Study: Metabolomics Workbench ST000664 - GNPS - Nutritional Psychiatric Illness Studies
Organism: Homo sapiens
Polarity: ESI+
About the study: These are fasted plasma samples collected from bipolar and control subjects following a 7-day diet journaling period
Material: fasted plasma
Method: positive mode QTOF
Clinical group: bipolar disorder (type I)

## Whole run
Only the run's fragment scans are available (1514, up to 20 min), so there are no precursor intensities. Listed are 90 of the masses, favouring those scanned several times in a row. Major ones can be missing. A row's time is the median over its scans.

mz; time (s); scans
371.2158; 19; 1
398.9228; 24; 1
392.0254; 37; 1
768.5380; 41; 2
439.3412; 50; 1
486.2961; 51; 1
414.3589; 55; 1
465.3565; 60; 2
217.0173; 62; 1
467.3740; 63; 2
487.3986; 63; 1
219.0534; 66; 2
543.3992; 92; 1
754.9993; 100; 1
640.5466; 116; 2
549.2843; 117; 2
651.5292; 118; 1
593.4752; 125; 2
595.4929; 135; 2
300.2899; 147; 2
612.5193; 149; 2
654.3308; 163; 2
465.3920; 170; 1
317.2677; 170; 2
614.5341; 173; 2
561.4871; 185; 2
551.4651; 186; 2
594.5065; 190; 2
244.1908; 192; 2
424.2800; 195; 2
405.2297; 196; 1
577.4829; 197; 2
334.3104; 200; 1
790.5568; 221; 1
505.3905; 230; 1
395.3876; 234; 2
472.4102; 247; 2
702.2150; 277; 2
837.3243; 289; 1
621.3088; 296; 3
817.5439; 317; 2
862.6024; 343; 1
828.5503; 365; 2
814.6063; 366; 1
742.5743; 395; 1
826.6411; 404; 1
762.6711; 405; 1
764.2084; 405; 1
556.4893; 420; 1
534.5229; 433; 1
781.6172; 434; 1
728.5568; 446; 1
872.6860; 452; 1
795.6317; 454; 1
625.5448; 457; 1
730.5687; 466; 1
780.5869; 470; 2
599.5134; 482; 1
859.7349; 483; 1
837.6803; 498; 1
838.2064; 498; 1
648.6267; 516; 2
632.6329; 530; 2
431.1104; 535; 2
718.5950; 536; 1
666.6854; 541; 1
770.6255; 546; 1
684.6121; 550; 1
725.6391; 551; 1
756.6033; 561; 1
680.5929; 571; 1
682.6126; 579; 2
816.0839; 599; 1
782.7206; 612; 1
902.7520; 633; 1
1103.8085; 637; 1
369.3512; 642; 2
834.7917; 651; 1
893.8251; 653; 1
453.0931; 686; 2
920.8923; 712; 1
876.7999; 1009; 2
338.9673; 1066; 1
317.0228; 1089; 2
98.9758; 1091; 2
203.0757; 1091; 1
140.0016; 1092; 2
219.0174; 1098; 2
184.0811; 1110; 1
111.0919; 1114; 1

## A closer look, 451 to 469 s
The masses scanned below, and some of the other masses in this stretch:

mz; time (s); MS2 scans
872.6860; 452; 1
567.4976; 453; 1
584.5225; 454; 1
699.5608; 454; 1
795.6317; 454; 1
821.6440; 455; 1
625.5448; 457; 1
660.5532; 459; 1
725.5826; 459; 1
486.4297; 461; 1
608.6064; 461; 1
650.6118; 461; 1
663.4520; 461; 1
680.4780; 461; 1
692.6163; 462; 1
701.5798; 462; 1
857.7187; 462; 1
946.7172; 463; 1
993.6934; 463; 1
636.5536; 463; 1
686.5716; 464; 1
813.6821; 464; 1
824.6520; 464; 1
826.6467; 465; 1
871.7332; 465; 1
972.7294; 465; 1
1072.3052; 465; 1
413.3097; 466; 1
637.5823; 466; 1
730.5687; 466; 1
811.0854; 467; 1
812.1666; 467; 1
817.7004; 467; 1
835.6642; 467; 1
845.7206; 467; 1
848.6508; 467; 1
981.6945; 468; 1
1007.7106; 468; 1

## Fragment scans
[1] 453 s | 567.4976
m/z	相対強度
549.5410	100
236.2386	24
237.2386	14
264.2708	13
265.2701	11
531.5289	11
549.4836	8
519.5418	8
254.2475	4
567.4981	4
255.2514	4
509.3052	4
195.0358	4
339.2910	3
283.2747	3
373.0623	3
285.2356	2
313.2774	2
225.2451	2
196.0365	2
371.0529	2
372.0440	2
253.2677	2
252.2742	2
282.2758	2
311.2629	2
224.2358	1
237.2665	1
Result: The ion is C35H67O5+. Much of the strong signal is not assigned to this ion.

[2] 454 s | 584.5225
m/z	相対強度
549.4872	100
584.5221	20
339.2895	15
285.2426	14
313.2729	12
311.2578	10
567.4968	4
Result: Ion C35H70NO5+, likely [M+NH4]+ of C35H66O5; structure open. Estimated probability 1.00. Class: Glycerolipids.
Peaks:
285.2426: C17H33O3+
311.2578: C19H35O3+
313.2729: C19H37O3+
339.2895: C21H39O3+
549.4872: C35H65O4+
567.4968: C35H67O5+
584.5221: precursor

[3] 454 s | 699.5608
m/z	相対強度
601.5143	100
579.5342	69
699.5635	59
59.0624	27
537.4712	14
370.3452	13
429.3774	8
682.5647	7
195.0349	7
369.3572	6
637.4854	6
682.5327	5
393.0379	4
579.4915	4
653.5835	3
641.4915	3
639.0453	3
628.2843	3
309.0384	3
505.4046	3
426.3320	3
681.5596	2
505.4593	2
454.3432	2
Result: Reads as inorganic or metal-containing ion. A better scan would help confirm this. Estimated probability 0.72.

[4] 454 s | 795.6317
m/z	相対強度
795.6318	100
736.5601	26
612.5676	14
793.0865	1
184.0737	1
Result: Ion C44H89N2NaO6P+, likely [M+Na]+ of C44H89N2O6P; structure open. Estimated probability 0.95. Class: Sphingolipids.
Peaks:
736.5601: C41H80NNaO6P+
795.6318: precursor

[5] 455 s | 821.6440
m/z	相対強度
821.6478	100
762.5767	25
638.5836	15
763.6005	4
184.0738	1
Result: Ion C46H91N2NaO6P+, likely [M+Na]+ of C46H91N2O6P; structure open. Estimated probability 0.99. Class: Sphingolipids.
Peaks:
762.5767: C43H82NNaO6P+
763.6005: C44H85NaO6P+
821.6478: precursor

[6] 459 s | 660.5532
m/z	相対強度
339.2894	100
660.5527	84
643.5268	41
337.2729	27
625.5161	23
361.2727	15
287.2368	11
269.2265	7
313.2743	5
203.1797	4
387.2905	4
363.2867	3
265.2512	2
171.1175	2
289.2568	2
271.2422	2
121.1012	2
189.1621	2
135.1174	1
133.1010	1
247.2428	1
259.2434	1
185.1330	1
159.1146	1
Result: Level 3: DG 18:1_20:4 | C41H70O5 | [M+NH4]+. Chain lengths come from the fragments; sn-positions and double-bond positions are open.
Peaks:
203.1797: C15H23+
269.2265: C20H29+
287.2368: C20H31O+
313.2743: C19H37O3+
337.2729: C21H37O3+
339.2894: C21H39O3+
361.2727: C23H37O3+
387.2905: C25H39O3+
625.5161: C41H69O4+
643.5268: C41H71O5+
660.5527: precursor

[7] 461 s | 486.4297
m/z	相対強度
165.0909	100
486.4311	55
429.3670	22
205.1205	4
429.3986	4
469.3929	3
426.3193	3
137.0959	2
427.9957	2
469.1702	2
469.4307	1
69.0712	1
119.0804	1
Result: The ion is C32H56NO2+. Estimated probability 1.00.
Peaks:
165.0909: C10H13O2+
486.4311: precursor

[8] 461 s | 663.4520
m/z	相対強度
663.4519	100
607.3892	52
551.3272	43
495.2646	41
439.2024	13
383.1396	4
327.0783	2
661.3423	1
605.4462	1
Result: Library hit: Tris(2,4-di-tert-butylphenyl)phosphate; C42H63O4P; [M+H]+; CC(C)(C)c1ccc(OP(=O)(Oc2ccc(C(C)(C)C)cc2C(C)(C)C)Oc2ccc(C(C)(C)C)cc2C(C)(C)C)c(C(C)(C)C)c1.
Peaks:
383.1396: C22H24O4P+
439.2024: C26H32O4P+
495.2646: C30H40O4P+
551.3272: C34H48O4P+
607.3892: C38H56O4P+
663.4519: precursor

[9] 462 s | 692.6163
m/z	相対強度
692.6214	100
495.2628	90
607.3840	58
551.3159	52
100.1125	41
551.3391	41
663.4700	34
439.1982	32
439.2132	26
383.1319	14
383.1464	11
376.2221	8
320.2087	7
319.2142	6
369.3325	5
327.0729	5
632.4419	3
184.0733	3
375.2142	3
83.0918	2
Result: The ion is C43H82NO5+. A better scan would help confirm this. Much of the strong signal is not assigned to this ion.

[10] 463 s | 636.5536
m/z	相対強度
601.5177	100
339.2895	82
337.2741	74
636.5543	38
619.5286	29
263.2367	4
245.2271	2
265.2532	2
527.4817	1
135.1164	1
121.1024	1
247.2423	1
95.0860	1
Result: diacylglycerol; DG 18:1_18:2; C39H70O5; [M+NH4]+.
Peaks:
337.2741: C21H37O3+
339.2895: C21H39O3+
601.5177: C39H69O4+
619.5286: C39H71O5+
636.5543: precursor

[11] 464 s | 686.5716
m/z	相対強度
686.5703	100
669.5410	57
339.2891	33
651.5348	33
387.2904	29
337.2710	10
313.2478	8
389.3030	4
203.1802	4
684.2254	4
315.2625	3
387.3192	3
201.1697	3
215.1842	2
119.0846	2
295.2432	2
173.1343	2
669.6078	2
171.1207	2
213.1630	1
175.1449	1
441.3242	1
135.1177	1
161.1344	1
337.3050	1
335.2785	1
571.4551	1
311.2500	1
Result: diacylglycerol; DG 18:1_22:5; C43H72O5; [M+NH4]+.
Peaks:
203.1802: C15H23+
339.2891: C21H39O3+
387.2904: C25H39O3+
651.5348: C43H71O4+
686.5703: precursor

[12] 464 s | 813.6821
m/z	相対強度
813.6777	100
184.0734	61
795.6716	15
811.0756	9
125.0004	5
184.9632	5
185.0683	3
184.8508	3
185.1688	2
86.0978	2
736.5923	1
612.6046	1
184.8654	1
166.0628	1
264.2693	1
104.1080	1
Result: [M+H]+ of SM 42:2;O2, C47H93N2O6P (rule-based lipid annotation).
Peaks:
125.0004: C2H6O4P+
184.0734: C5H15NO4P+
185.0683: C4H14N2O4P+
795.6716: C47H92N2O5P+
813.6777: precursor

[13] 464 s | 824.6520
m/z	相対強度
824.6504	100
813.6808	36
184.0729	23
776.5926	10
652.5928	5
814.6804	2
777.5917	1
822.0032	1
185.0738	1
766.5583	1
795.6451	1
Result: Lipid: PC O-40:4 (C48H90NO7P, [M+H]+).
Peaks:
184.0729: C5H15NO4P+
776.5926: C46H83NO6P+
824.6504: precursor

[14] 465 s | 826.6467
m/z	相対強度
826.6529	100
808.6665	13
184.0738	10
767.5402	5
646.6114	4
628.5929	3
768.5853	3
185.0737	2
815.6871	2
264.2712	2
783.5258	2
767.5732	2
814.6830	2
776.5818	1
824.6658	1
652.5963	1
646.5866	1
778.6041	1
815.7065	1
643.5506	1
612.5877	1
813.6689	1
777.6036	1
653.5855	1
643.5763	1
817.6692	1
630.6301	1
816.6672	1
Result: Tentative composition C48H91NO7P+. The selected precursor is its M+2 isotope peak.

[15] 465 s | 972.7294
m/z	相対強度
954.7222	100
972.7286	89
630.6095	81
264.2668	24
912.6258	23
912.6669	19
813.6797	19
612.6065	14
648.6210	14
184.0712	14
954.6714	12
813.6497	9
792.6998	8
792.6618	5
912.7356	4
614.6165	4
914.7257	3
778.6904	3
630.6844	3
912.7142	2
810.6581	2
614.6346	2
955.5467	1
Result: Level 3: C54H101NO13 | [M+H]+ | Hex2Cer 18:1;O2/24:1 or isomer. (dihexosylceramide).
Peaks:
954.7222: C54H100NO12+
972.7286: precursor

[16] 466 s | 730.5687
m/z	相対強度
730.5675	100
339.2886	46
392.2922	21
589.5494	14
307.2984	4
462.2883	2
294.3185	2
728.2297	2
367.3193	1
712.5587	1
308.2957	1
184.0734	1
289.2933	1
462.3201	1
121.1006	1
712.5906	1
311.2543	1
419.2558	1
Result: [M+H]+ of C41H80NO7P. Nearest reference: PE O-36:2; the fit is partial. Sum composition; the individual chains are not resolved. Compound class: ether phosphatidylethanolamine.
Peaks:
308.2957: C20H38NO+
339.2886: C21H39O3+
392.2922: C20H43NO4P+
730.5675: precursor

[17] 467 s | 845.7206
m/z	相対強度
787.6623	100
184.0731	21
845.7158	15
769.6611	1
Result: Tentative composition C48H97N2O9+. Another ion of the same compound would help confirm this. Estimated probability 0.58.
Peaks:
787.6623: C46H91O9+
845.7158: precursor

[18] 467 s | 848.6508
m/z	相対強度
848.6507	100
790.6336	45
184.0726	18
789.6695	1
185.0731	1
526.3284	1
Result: Tentative composition C50H91NO7P+. A better scan would help confirm this.

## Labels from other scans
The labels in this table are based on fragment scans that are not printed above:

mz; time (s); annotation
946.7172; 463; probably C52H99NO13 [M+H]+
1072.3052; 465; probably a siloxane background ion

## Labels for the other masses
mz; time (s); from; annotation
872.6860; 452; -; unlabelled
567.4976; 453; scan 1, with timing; probably [M+H]+ of the molecule that gives 584.5225 (C35H66O5)
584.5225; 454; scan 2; probably C35H66O5 [M+NH4]+
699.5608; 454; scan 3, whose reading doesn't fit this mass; unlabelled
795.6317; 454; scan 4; probably C44H89N2O6P [M+Na]+
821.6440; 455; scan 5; probably C46H91N2O6P [M+Na]+
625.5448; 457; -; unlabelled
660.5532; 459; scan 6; DG 18:1_20:4, C41H70O5 [M+NH4]+
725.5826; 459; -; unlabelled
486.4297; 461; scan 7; C32H56NO2+
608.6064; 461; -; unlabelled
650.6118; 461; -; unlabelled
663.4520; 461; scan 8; putatively Tris(2,4-di-tert-butylphenyl)phosphate, C42H63O4P [M+H]+, usually a lab contaminant
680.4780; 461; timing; probably [M+NH4]+ of the molecule that gives 663.4520 (putatively Tris(2,4-di-tert-butylphenyl)phosphate), usually a lab contaminant
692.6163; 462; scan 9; probably C43H82NO5+ (the spectrum may be mixed)
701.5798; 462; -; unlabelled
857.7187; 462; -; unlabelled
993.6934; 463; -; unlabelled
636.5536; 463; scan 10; DG 18:1_18:2, C39H70O5 [M+NH4]+
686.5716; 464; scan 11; DG 18:1_22:5, C43H72O5 [M+NH4]+
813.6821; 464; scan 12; SM 42:2;O2, C47H93N2O6P [M+H]+
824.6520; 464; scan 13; PC O-40:4, C48H90NO7P [M+H]+
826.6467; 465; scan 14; perhaps an isotope peak of C48H91NO7P+
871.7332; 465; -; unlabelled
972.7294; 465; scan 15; tentatively Hex2Cer 18:1;O2/24:1 or an isomer, C54H101NO13 [M+H]+
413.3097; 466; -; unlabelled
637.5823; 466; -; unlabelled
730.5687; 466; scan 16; tentatively PE O-36:2 or an isomer, C41H80NO7P [M+H]+
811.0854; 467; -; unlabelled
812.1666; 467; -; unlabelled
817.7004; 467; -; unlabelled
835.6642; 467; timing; probably [M+Na]+ of the molecule that gives 813.6821 (SM 42:2;O2)
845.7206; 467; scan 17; tentatively C48H97N2O9+
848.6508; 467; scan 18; tentatively C50H91NO7P+
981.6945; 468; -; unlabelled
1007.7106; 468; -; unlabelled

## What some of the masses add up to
- At 454 s, 2 masses probably come from one molecule, C35H66O5: 584.5225 [M+NH4]+ and 567.4976 [M+H]+.
- At 461 s, 2 masses probably come from one molecule, putatively Tris(2,4-di-tert-butylphenyl)phosphate (C42H63O4P), usually a lab contaminant: 663.4520 [M+H]+ and 680.4780 [M+NH4]+.
- At 464 s, 2 masses probably come from one molecule, SM 42:2;O2 (C47H93N2O6P): 813.6821 [M+H]+ and 835.6642 [M+Na]+.